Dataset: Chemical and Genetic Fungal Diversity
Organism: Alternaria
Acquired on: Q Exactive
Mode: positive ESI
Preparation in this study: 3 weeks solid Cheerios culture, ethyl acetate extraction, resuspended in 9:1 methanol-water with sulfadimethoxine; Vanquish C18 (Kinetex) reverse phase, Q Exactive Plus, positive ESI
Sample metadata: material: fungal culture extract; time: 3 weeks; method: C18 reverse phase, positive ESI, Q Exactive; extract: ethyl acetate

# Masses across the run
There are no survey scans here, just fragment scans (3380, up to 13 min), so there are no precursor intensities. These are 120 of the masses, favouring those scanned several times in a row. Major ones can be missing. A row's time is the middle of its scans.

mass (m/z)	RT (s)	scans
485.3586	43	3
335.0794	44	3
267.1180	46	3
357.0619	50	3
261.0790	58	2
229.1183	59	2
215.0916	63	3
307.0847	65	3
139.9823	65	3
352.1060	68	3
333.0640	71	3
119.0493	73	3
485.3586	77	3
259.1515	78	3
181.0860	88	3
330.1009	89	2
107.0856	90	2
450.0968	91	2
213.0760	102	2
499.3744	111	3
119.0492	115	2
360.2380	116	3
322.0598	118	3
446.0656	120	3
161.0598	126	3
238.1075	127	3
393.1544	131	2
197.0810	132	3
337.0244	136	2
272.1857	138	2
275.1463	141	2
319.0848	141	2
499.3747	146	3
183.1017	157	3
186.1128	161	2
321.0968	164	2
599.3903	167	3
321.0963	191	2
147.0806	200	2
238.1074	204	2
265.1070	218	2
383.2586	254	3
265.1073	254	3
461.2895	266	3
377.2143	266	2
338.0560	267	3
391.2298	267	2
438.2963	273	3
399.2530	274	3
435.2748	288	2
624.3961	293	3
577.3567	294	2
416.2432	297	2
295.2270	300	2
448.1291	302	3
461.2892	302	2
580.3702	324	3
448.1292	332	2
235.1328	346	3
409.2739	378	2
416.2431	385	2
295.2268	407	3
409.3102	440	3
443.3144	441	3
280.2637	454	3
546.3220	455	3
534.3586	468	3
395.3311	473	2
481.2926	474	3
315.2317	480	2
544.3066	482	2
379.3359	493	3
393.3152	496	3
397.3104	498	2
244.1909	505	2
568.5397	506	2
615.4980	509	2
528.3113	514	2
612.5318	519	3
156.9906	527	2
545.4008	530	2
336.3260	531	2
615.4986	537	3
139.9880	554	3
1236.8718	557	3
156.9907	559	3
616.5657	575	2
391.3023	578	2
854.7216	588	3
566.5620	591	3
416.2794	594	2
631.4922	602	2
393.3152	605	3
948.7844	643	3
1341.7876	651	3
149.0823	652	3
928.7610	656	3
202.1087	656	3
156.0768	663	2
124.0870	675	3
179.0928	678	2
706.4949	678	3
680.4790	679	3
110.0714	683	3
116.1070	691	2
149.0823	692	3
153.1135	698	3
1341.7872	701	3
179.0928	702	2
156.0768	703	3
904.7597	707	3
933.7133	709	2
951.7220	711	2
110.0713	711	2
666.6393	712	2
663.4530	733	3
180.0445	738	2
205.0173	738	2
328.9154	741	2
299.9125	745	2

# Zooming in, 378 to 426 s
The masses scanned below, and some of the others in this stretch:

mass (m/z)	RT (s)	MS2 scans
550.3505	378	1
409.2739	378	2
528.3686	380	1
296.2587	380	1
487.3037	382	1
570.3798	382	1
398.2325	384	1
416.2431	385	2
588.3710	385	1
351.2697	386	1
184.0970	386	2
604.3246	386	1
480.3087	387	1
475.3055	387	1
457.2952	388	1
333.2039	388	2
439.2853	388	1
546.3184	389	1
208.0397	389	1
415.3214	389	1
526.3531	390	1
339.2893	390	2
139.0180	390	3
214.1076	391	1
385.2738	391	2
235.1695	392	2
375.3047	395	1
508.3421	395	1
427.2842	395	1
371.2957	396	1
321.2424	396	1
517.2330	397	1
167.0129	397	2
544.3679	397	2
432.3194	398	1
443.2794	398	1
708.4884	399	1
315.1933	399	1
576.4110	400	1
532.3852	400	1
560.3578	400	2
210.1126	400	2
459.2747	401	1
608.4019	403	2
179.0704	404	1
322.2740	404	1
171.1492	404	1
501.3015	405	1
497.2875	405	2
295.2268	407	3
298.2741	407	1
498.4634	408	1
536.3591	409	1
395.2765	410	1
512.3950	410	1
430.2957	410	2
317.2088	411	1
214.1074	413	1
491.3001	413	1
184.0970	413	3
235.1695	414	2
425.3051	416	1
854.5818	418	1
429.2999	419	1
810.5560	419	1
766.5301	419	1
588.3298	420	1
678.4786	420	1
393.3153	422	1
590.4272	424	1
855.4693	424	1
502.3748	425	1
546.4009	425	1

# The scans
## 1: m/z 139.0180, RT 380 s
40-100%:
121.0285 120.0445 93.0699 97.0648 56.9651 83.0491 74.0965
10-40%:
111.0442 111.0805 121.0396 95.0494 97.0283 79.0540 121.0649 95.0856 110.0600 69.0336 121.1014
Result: Probably not a sample metabolite as such: calcium adduct ion, CaC4H7N2O+. A better scan would help confirm this. Estimated probability 0.77.

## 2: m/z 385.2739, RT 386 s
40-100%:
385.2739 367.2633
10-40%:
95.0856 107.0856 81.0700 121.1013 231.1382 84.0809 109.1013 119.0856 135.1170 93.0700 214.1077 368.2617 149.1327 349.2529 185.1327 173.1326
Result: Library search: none. No formula scored well. Precursor loses H2O to 367.2633, 2 H2O to 349.2529. Fragments with one fitting formula: 173.1326 C13H17+, 149.1327 C11H17+, 135.1170 C10H15+, 121.1013 C9H13+, 119.0856 C9H11+, 109.1013 C8H13+, 107.0856 C8H11+, 95.0856 C7H11+, 93.0700 C7H9+, 84.0809 C5H10N+, 81.0700 C6H9+.

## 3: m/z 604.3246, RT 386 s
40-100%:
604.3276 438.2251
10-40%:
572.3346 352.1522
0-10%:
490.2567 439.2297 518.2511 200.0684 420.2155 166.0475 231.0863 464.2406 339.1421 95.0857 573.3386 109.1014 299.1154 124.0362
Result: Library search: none. Tentative formulas, best first: C34H47NNaO7+, score 0.16. Fragments with one fitting formula: 109.1014 C8H13+, 95.0857 C7H11+.

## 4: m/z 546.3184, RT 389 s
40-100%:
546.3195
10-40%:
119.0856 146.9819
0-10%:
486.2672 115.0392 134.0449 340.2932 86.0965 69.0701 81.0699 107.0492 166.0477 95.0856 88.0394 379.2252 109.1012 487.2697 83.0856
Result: Best ion formula, uncertain: C32H45NNaO5+. This ion alone may not settle the call. Estimated probability 0.88.
Peak assignments: m/z 546.3195 C32H45NNaO5+ (precursor); m/z 379.2252 C23H32NaO3+; m/z 166.0477 C6H9NNaO3+; m/z 134.0449 C4H8NO4+; m/z 119.0856 C9H11+; m/z 115.0392 C5H7O3+; m/z 109.1012 C8H13+; m/z 107.0492 C7H7O+; m/z 95.0856 C7H11+; m/z 88.0394 C3H6NO2+; m/z 86.0965 C5H12N+; m/z 83.0856 C6H11+; m/z 81.0699 C6H9+; m/z 69.0701 C5H9+

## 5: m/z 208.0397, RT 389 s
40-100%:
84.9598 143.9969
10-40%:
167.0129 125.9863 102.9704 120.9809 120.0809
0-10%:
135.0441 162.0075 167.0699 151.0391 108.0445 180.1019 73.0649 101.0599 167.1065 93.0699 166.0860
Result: Probably not a sample metabolite as such: calcium adduct ion, CaC7H10N3O2+. A better scan would help confirm this. Estimated probability 0.79.

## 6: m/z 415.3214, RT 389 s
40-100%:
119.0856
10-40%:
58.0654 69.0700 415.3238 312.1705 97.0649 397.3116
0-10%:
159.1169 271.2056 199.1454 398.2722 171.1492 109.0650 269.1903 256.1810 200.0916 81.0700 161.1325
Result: Best ion formula, uncertain: C27H43O3+. Estimated probability 0.84.
Peak assignments: m/z 415.3238 C27H43O3+ (precursor); m/z 397.3116 C27H41O2+ (H2O lost); m/z 271.2056 C19H27O+; m/z 269.1903 C19H25O+; m/z 161.1325 C12H17+; m/z 159.1169 C12H15+; m/z 119.0856 C9H11+; m/z 109.0650 C7H9O+; m/z 97.0649 C6H9O+; m/z 81.0700 C6H9+; m/z 69.0700 C5H9+
Possible structures for C27H42O3 [M+H]+ (probability): 7% Delta4-dafachronate, CC(CCCC(C)C1CCC2C3CCC4=CC(=O)CCC4(C)C3CCC12C)C(=O)O; 3% C#CCCC1(C)C(O)CCC2C1CCC1(C)C2CC2OC3(CCC(C)CO3)C(C)C21; 90% something else

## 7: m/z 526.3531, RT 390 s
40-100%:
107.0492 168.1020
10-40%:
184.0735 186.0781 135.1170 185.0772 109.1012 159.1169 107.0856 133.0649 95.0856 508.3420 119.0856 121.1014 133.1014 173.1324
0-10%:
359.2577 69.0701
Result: Formula only (level 4): ion C32H48NO5+; adduct uncertain.
Peak assignments: m/z 508.3420 C32H46NO4+ (H2O lost); m/z 359.2577 C23H35O3+; m/z 173.1324 C13H17+; m/z 168.1020 C9H14NO2+; m/z 159.1169 C12H15+; m/z 135.1170 C10H15+; m/z 133.1014 C10H13+; m/z 133.0649 C9H9O+; m/z 121.1014 C9H13+; m/z 119.0856 C9H11+; m/z 109.1012 C8H13+; m/z 107.0856 C8H11+; m/z 107.0492 C7H7O+; m/z 95.0856 C7H11+; m/z 69.0701 C5H9+

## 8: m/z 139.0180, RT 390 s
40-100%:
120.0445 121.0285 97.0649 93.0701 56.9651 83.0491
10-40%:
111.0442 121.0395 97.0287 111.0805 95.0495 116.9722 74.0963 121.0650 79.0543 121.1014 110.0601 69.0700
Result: Probably not a sample metabolite as such: calcium adduct ion, CaC4H7N2O+. A better scan would help confirm this. Estimated probability 0.77.

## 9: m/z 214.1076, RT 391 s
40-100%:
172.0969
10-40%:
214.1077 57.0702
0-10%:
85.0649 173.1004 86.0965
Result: The ion is C10H16NO4+. Estimated probability 1.00.
Peak assignments: m/z 214.1077 C10H16NO4+ (precursor); m/z 172.0969 C8H14NO3+ (C2H2O lost); m/z 86.0965 C5H12N+; m/z 85.0649 C5H9O+; m/z 57.0702 C4H9+

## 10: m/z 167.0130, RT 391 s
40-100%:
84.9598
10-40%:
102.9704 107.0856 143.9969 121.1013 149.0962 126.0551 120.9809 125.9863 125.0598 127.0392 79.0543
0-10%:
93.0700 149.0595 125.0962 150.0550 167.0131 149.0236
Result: Probably not a sample metabolite as such: calcium adduct ion, CaC5H7N2O2+. Estimated probability 0.54.

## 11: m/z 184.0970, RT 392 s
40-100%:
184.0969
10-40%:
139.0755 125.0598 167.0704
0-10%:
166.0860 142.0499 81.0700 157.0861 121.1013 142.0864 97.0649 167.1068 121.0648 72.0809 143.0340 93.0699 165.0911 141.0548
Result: Likely formula C9H13NO3 ([M+H]+, ion C9H14NO3+). Estimated probability 0.91.
Peak assignments: m/z 184.0969 C9H14NO3+ (precursor); m/z 167.0704 C9H11O3+ (NH3 lost); m/z 166.0860 C9H12NO2+ (H2O lost); m/z 157.0861 C8H13O3+ (HCN lost); m/z 142.0864 C7H12NO2+ (C2H2O lost); m/z 142.0499 C6H8NO3+ (C3H6 lost); m/z 141.0548 C7H9O3+ (C2H5N lost); m/z 139.0755 C8H11O2+ (CH3NO lost); m/z 125.0598 C7H9O2+ (C2H5NO lost); m/z 121.0648 C8H9O+ (CH5NO2 lost); m/z 97.0649 C6H9O+ (C3H5NO2 lost); m/z 93.0699 C7H9+ (C2H5NO3 lost); m/z 81.0700 C6H9+; m/z 72.0809 C4H10N+
Possible structures for C9H13NO3 [M+H]+ (probability): 15% 3-Aipta, CC(=O)C1=C(O)C(C(C)C)NC1=O; 85% something else

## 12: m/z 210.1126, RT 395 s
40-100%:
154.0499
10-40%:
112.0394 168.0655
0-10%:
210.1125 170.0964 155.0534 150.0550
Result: Likely formula C11H15NO3 ([M+H]+, ion C11H16NO3+). Estimated probability 0.88.
Peak assignments: m/z 210.1125 C11H16NO3+ (precursor); m/z 168.0655 C8H10NO3+ (C3H6 lost); m/z 154.0499 C7H8NO3+ (C4H8 lost); m/z 150.0550 C8H8NO2+ (C3H8O lost); m/z 112.0394 C5H6NO2+ (C6H10O lost)

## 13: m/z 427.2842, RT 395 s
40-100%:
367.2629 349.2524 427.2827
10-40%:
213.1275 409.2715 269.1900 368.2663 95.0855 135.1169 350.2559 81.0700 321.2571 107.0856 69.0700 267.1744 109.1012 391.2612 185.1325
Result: The ion is C27H39O4+. Estimated probability 0.99.
Peak assignments: m/z 427.2827 C27H39O4+ (precursor); m/z 367.2629 C25H35O2+ (C2H4O2 lost); m/z 349.2524 C25H33O+ (C2H6O3 lost); m/z 321.2571 C24H33+; m/z 269.1900 C19H25O+; m/z 267.1744 C19H23O+; m/z 213.1275 C15H17O+; m/z 185.1325 C14H17+; m/z 135.1169 C10H15+; m/z 109.1012 C8H13+; m/z 107.0856 C8H11+; m/z 95.0855 C7H11+; m/z 81.0700 C6H9+; m/z 69.0700 C5H9+

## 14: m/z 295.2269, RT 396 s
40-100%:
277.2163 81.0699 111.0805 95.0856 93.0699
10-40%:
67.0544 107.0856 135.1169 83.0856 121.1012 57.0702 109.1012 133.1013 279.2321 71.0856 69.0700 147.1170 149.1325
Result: The ion is C18H31O3+. Estimated probability 1.00.
Peak assignments: m/z 277.2163 C18H29O2+ (H2O lost); m/z 149.1325 C11H17+; m/z 147.1170 C11H15+; m/z 135.1169 C10H15+; m/z 133.1013 C10H13+; m/z 121.1012 C9H13+; m/z 111.0805 C7H11O+; m/z 109.1012 C8H13+; m/z 107.0856 C8H11+; m/z 95.0856 C7H11+; m/z 93.0699 C7H9+; m/z 83.0856 C6H11+; m/z 81.0699 C6H9+; m/z 71.0856 C5H11+; m/z 69.0700 C5H9+; m/z 67.0544 C5H7+; m/z 57.0702 C4H9+

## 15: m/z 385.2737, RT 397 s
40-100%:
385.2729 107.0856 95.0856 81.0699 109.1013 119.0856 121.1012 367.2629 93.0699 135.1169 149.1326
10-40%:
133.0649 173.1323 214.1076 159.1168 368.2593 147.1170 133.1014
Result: The ion is C25H37O3+. Estimated probability 1.00.
Peak assignments: m/z 385.2729 C25H37O3+ (precursor); m/z 367.2629 C25H35O2+ (H2O lost); m/z 173.1323 C13H17+; m/z 159.1168 C12H15+; m/z 149.1326 C11H17+; m/z 147.1170 C11H15+; m/z 135.1169 C10H15+; m/z 133.1014 C10H13+; m/z 133.0649 C9H9O+; m/z 121.1012 C9H13+; m/z 119.0856 C9H11+; m/z 109.1013 C8H13+; m/z 107.0856 C8H11+; m/z 95.0856 C7H11+; m/z 93.0699 C7H9+; m/z 81.0699 C6H9+

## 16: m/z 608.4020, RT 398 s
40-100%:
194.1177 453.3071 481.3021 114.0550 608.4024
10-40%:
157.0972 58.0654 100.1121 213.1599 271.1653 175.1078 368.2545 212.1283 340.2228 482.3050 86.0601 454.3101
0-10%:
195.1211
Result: Likely formula C31H53N5O7 ([M+H]+, ion C31H54N5O7+). Estimated probability 1.00.
Peak assignments: m/z 608.4024 C31H54N5O7+ (precursor); m/z 481.3021 C24H41N4O6+; m/z 453.3071 C23H41N4O5+; m/z 368.2545 C19H34N3O4+; m/z 340.2228 C17H30N3O4+; m/z 271.1653 C13H23N2O4+; m/z 213.1599 C11H21N2O2+; m/z 212.1283 C11H18NO3+; m/z 194.1177 C11H16NO2+; m/z 175.1078 C7H15N2O3+; m/z 157.0972 C7H13N2O2+; m/z 114.0550 C5H8NO2+; m/z 100.1121 C6H14N+; m/z 86.0601 C4H8NO+; m/z 58.0654 C3H8N+
Possible structures for C31H53N5O7 [M+H]+ (probability): 7% CCC(C)C1NC(=O)C2CCCN2C(=O)C(C(C)CC)OC(=O)CCNC(=O)C(C)N(C)C(=O)C(C(C)CC)N(C)C1=O; 6% CCC(C)C1N=C(O)C2CCCN2C(=O)C(CC(C)C)OC(=O)CCN=C(O)C(C)N(C)C(=O)C(C(C)CC)N(C)C1=O; 87% something else

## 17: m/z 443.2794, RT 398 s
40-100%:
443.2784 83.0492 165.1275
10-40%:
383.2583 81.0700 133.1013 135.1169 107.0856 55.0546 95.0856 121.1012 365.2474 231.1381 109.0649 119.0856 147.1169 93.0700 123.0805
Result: The ion is C27H39O5+. Estimated probability 1.00.
Peak assignments: m/z 443.2784 C27H39O5+ (precursor); m/z 383.2583 C25H35O3+ (C2H4O2 lost); m/z 365.2474 C25H33O2+ (C2H6O3 lost); m/z 231.1381 C15H19O2+; m/z 165.1275 C11H17O+; m/z 147.1169 C11H15+; m/z 135.1169 C10H15+; m/z 133.1013 C10H13+; m/z 123.0805 C8H11O+; m/z 121.1012 C9H13+; m/z 119.0856 C9H11+; m/z 109.0649 C7H9O+; m/z 107.0856 C8H11+; m/z 95.0856 C7H11+; m/z 93.0700 C7H9+; m/z 83.0492 C5H7O+; m/z 81.0700 C6H9+; m/z 55.0546 C4H7+

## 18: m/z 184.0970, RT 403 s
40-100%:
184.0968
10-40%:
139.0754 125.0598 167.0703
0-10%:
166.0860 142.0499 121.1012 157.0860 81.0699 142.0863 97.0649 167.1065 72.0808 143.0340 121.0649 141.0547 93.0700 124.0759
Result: Likely formula C9H13NO3 ([M+H]+, ion C9H14NO3+). Estimated probability 0.90.
Peak assignments: m/z 184.0968 C9H14NO3+ (precursor); m/z 167.0703 C9H11O3+ (NH3 lost); m/z 166.0860 C9H12NO2+ (H2O lost); m/z 157.0860 C8H13O3+ (HCN lost); m/z 142.0863 C7H12NO2+ (C2H2O lost); m/z 142.0499 C6H8NO3+ (C3H6 lost); m/z 141.0547 C7H9O3+ (C2H5N lost); m/z 139.0754 C8H11O2+ (CH3NO lost); m/z 125.0598 C7H9O2+ (C2H5NO lost); m/z 124.0759 C7H10NO+ (C2H4O2 lost); m/z 121.0649 C8H9O+ (CH5NO2 lost); m/z 97.0649 C6H9O+ (C3H5NO2 lost); m/z 93.0700 C7H9+ (C2H5NO3 lost); m/z 81.0699 C6H9+; m/z 72.0808 C4H10N+
Possible structures for C9H13NO3 [M+H]+ (probability): 15% 3-Aipta, CC(=O)C1=C(O)C(C(C)C)NC1=O; 85% something else

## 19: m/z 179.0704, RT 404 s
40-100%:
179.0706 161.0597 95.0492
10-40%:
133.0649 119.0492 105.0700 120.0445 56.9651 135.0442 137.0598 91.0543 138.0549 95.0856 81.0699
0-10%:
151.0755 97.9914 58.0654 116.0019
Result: The ion is C10H11O3+. Estimated probability 1.00.
Peak assignments: m/z 179.0706 C10H11O3+ (precursor); m/z 161.0597 C10H9O2+ (H2O lost); m/z 151.0755 C9H11O2+ (CO lost); m/z 137.0598 C8H9O2+ (C2H2O lost); m/z 135.0442 C8H7O2+ (C2H4O lost); m/z 133.0649 C9H9O+ (CH2O2 lost); m/z 119.0492 C8H7O+ (C2H4O2 lost); m/z 105.0700 C8H9+ (C2H2O3 lost); m/z 95.0856 C7H11+ (C3O3 lost); m/z 95.0492 C6H7O+ (C4H4O2 lost); m/z 91.0543 C7H7+ (C3H4O3 lost); m/z 81.0699 C6H9+ (C4H2O3 lost)

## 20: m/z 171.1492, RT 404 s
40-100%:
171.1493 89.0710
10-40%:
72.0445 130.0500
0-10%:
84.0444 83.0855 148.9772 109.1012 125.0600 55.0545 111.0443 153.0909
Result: Likely formula C9H18N2O ([M+H]+, ion C9H19N2O+). Estimated probability 0.93.
Peak assignments: m/z 171.1493 C9H19N2O+ (precursor); m/z 109.1012 C8H13+ (CH6N2O lost); m/z 89.0710 C3H9N2O+ (C6H10 lost); m/z 84.0444 C4H6NO+ (C5H13N lost); m/z 83.0855 C6H11+ (C3H8N2O lost); m/z 72.0445 C3H6NO+ (C6H13N lost); m/z 55.0545 C4H7+
Possible structures for C9H18N2O [M+H]+ (probability): 14% 3-Cyclohexyl-1,1-dimethylurea, CN(C)C(=O)NC1CCCCC1; 86% something else

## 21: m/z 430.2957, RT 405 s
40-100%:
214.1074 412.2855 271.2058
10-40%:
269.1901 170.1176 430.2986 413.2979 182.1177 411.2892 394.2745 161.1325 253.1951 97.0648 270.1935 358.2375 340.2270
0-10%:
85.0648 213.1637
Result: [M+H]+ of C26H39NO4; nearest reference CCC(C)c1c(O)c(C(=O)C2C3C(C)CC(C)CC3C=CC2C2(C)OC2C)c(O)n1C, or a close isomer.
Peak assignments: m/z 430.2986 C26H40NO4+ (precursor); m/z 412.2855 C26H38NO3+ (H2O lost); m/z 394.2745 C26H36NO2+ (2 H2O lost); m/z 358.2375 C22H32NO3+ (C4H8O lost); m/z 340.2270 C22H30NO2+ (C4H10O2 lost); m/z 214.1074 C10H16NO4+; m/z 213.1637 C16H21+; m/z 182.1177 C10H16NO2+; m/z 170.1176 C9H16NO2+; m/z 161.1325 C12H17+; m/z 97.0648 C6H9O+

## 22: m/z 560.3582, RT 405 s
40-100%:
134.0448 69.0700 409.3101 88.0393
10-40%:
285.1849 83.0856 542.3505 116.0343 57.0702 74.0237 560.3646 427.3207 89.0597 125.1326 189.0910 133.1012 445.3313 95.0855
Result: Best ion formula, uncertain: C32H50NO7+. Estimated probability 0.81.
Peak assignments: m/z 560.3646 C32H50NO7+ (precursor); m/z 445.3313 C28H45O4+; m/z 427.3207 C28H43O3+; m/z 409.3101 C28H41O2+; m/z 285.1849 C19H25O2+; m/z 189.0910 C12H13O2+; m/z 134.0448 C4H8NO4+; m/z 133.1012 C10H13+; m/z 125.1326 C9H17+; m/z 116.0343 C4H6NO3+; m/z 95.0855 C7H11+; m/z 88.0393 C3H6NO2+; m/z 83.0856 C6H11+; m/z 74.0237 C2H4NO2+; m/z 69.0700 C5H9+; m/z 57.0702 C4H9+

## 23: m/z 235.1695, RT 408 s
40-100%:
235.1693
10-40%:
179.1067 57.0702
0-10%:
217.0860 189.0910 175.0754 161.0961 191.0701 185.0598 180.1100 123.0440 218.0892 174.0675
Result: Likely formula C15H22O2 ([M+H]+, ion C15H23O2+). Estimated probability 0.96.
Peak assignments: m/z 235.1693 C15H23O2+ (precursor); m/z 179.1067 C11H15O2+ (C4H8 lost); m/z 161.0961 C11H13O+ (C4H10O lost); m/z 123.0440 C7H7O2+; m/z 57.0702 C4H9+
Possible structures for C15H22O2 [M+H]+ (probability): 38% 3,5-Ditert-butyl-4-hydroxybenzaldehyde, CC(C)(C)c1cc(C=O)cc(C(C)(C)C)c1O; 19% 3,5-Di-tert-butylsalicylaldehyde, CC(C)(C)c1cc(C=O)c(O)c(C(C)(C)C)c1; 4% 3,5-Di-tert-butylbenzoic acid, CC(C)(C)c1cc(C(=O)O)cc(C(C)(C)C)c1; 39% something else

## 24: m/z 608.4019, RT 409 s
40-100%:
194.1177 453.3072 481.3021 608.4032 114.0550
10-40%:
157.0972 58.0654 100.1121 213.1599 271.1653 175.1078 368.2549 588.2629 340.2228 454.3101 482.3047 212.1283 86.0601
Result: Likely formula C31H53N5O7 ([M+H]+, ion C31H54N5O7+). Estimated probability 1.00.
Peak assignments: m/z 608.4032 C31H54N5O7+ (precursor); m/z 481.3021 C24H41N4O6+; m/z 453.3072 C23H41N4O5+; m/z 368.2549 C19H34N3O4+; m/z 340.2228 C17H30N3O4+; m/z 271.1653 C13H23N2O4+; m/z 213.1599 C11H21N2O2+; m/z 212.1283 C11H18NO3+; m/z 194.1177 C11H16NO2+; m/z 175.1078 C7H15N2O3+; m/z 157.0972 C7H13N2O2+; m/z 114.0550 C5H8NO2+; m/z 100.1121 C6H14N+; m/z 86.0601 C4H8NO+; m/z 58.0654 C3H8N+
Possible structures for C31H53N5O7 [M+H]+ (probability): 7% CCC(C)C1NC(=O)C2CCCN2C(=O)C(C(C)CC)OC(=O)CCNC(=O)C(C)N(C)C(=O)C(C(C)CC)N(C)C1=O; 6% CCC(C)C1N=C(O)C2CCCN2C(=O)C(CC(C)C)OC(=O)CCN=C(O)C(C)N(C)C(=O)C(C(C)CC)N(C)C1=O; 87% something else

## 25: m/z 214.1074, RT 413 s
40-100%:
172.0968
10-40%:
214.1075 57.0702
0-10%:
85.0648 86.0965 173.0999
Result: The ion is C10H16NO4+. Estimated probability 1.00.
Peak assignments: m/z 214.1075 C10H16NO4+ (precursor); m/z 172.0968 C8H14NO3+ (C2H2O lost); m/z 86.0965 C5H12N+; m/z 85.0648 C5H9O+; m/z 57.0702 C4H9+

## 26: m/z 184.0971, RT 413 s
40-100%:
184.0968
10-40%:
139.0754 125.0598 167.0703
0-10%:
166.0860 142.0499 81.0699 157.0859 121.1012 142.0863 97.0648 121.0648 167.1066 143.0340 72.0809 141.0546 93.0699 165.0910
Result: Likely formula C9H13NO3 ([M+H]+, ion C9H14NO3+). Estimated probability 0.92.
Peak assignments: m/z 184.0968 C9H14NO3+ (precursor); m/z 167.0703 C9H11O3+ (NH3 lost); m/z 166.0860 C9H12NO2+ (H2O lost); m/z 157.0859 C8H13O3+ (HCN lost); m/z 142.0863 C7H12NO2+ (C2H2O lost); m/z 142.0499 C6H8NO3+ (C3H6 lost); m/z 141.0546 C7H9O3+ (C2H5N lost); m/z 139.0754 C8H11O2+ (CH3NO lost); m/z 125.0598 C7H9O2+ (C2H5NO lost); m/z 121.0648 C8H9O+ (CH5NO2 lost); m/z 97.0648 C6H9O+ (C3H5NO2 lost); m/z 93.0699 C7H9+ (C2H5NO3 lost); m/z 81.0699 C6H9+; m/z 72.0809 C4H10N+
Possible structures for C9H13NO3 [M+H]+ (probability): 20% 3-Aipta, CC(=O)C1=C(O)C(C(C)C)NC1=O; 80% something else

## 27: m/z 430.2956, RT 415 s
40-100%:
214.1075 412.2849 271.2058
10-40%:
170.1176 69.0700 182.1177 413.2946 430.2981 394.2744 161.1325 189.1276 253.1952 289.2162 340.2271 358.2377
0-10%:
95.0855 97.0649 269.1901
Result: [M+H]+ of C26H39NO4; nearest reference CCC(C)c1c(O)c(C(=O)C2C3C(C)CC(C)CC3C=CC2C2(C)OC2C)c(O)n1C, or a close isomer.
Peak assignments: m/z 430.2981 C26H40NO4+ (precursor); m/z 412.2849 C26H38NO3+ (H2O lost); m/z 394.2744 C26H36NO2+ (2 H2O lost); m/z 358.2377 C22H32NO3+ (C4H8O lost); m/z 340.2271 C22H30NO2+ (C4H10O2 lost); m/z 214.1075 C10H16NO4+; m/z 189.1276 C13H17O+; m/z 182.1177 C10H16NO2+; m/z 170.1176 C9H16NO2+; m/z 161.1325 C12H17+; m/z 97.0649 C6H9O+; m/z 95.0855 C7H11+; m/z 69.0700 C5H9+

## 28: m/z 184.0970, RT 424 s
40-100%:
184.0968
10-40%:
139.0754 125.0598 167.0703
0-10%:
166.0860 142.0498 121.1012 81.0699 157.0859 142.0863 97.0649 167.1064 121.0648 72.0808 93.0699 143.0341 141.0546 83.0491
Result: The ion is C9H14NO3+. Estimated probability 1.00.
Peak assignments: m/z 184.0968 C9H14NO3+ (precursor); m/z 167.0703 C9H11O3+ (NH3 lost); m/z 166.0860 C9H12NO2+ (H2O lost); m/z 157.0859 C8H13O3+ (HCN lost); m/z 142.0863 C7H12NO2+ (C2H2O lost); m/z 142.0498 C6H8NO3+ (C3H6 lost); m/z 141.0546 C7H9O3+ (C2H5N lost); m/z 139.0754 C8H11O2+ (CH3NO lost); m/z 125.0598 C7H9O2+ (C2H5NO lost); m/z 121.0648 C8H9O+ (CH5NO2 lost); m/z 97.0649 C6H9O+ (C3H5NO2 lost); m/z 93.0699 C7H9+ (C2H5NO3 lost); m/z 83.0491 C5H7O+; m/z 81.0699 C6H9+; m/z 72.0808 C4H10N+

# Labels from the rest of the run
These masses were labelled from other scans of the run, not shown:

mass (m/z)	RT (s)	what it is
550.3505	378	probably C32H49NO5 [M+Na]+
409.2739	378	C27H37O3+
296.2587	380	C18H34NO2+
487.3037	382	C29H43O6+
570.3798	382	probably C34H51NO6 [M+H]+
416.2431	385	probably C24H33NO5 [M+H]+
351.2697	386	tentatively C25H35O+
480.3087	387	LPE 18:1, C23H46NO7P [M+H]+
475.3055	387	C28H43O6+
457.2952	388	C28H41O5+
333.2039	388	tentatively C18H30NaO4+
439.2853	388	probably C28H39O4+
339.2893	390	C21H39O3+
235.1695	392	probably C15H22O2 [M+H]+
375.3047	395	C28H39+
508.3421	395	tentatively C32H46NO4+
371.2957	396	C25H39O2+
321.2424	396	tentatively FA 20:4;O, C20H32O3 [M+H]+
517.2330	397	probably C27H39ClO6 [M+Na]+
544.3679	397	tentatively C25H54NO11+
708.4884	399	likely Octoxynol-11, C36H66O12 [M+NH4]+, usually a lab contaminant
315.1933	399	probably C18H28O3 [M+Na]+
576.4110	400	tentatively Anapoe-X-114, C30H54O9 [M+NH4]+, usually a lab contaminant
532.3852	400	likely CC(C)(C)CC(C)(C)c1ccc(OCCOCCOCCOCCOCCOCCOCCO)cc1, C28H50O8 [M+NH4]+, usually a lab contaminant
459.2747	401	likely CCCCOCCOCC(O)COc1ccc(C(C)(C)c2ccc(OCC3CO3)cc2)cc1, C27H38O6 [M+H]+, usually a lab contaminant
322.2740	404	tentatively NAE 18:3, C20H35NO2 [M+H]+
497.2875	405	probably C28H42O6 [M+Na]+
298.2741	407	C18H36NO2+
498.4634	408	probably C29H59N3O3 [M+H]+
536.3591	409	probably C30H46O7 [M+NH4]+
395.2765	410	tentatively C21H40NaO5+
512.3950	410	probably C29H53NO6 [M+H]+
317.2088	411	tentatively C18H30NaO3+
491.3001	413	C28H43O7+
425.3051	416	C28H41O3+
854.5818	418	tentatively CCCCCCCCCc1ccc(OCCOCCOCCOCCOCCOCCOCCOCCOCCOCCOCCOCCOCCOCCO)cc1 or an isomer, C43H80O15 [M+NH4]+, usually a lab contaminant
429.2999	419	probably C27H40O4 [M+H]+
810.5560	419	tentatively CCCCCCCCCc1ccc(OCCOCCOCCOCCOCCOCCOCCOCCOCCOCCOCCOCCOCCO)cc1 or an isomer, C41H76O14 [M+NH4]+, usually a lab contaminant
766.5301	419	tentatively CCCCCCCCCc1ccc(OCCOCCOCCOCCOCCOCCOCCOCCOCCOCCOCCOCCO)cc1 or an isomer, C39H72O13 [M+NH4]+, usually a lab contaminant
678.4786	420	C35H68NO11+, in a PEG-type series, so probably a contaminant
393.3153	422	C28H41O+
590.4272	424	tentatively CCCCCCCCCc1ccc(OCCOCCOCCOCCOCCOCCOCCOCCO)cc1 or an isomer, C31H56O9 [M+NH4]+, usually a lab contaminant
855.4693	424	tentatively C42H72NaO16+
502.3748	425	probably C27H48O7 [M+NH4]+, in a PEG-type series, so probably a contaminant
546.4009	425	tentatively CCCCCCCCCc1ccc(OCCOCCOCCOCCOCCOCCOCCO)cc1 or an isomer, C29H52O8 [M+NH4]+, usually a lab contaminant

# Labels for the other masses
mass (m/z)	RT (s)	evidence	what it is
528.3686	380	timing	probably [M+H]+ of the molecule that gives 550.3505 (C32H49NO5)
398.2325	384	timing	probably [M+H-H2O]+ of the molecule that gives 416.2431 (C24H33NO5)
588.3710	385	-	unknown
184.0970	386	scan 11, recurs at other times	probably C9H13NO3 [M+H]+ (perhaps background, or a peak's tail)
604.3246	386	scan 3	unknown
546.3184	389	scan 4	tentatively C32H45NNaO5+
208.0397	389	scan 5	probably a calcium adduct ion
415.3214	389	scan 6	tentatively C27H43O3+
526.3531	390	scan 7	C32H48NO5+
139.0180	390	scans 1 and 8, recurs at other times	probably a calcium adduct ion (perhaps background, or a peak's tail)
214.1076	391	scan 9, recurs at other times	C10H16NO4+ (perhaps background, or a peak's tail)
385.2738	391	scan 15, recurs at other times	C25H37O3+ (perhaps background, or a peak's tail)
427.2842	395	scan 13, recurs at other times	C27H39O4+ (perhaps background, or a peak's tail)
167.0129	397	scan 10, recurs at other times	probably a calcium adduct ion (perhaps background, or a peak's tail)
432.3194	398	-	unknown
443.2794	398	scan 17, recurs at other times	C27H39O5+ (perhaps background, or a peak's tail)
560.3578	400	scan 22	tentatively C32H50NO7+
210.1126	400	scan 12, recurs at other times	probably C11H15NO3 [M+H]+ (perhaps background, or a peak's tail)
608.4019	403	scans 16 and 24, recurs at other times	probably C31H53N5O7 [M+H]+ (perhaps background, or a peak's tail)
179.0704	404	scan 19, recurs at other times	C10H11O3+ (perhaps background, or a peak's tail)
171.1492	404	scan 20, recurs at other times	probably C9H18N2O [M+H]+ (perhaps background, or a peak's tail)
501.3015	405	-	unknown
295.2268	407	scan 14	C18H31O3+
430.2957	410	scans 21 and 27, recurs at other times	tentatively CCC(C)c1c(O)c(C(=O)C2C3C(C)CC(C)CC3C=CC2C2(C)OC2C)c(O)n1C or an isomer, C26H39NO4 [M+H]+ (perhaps background, or a peak's tail)
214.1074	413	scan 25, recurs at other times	C10H16NO4+ (perhaps background, or a peak's tail)
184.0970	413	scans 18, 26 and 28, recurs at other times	probably C9H13NO3 [M+H]+ (perhaps background, or a peak's tail)
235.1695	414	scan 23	probably C15H22O2 [M+H]+
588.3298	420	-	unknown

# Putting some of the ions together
- At 378 s, 2 masses probably come from one molecule, C32H49NO5: 550.3505 [M+Na]+ and 528.3686 [M+H]+.
- At 385 s, 2 masses probably come from one molecule, C24H33NO5: 416.2431 [M+H]+ and 398.2325 [M+H-H2O]+.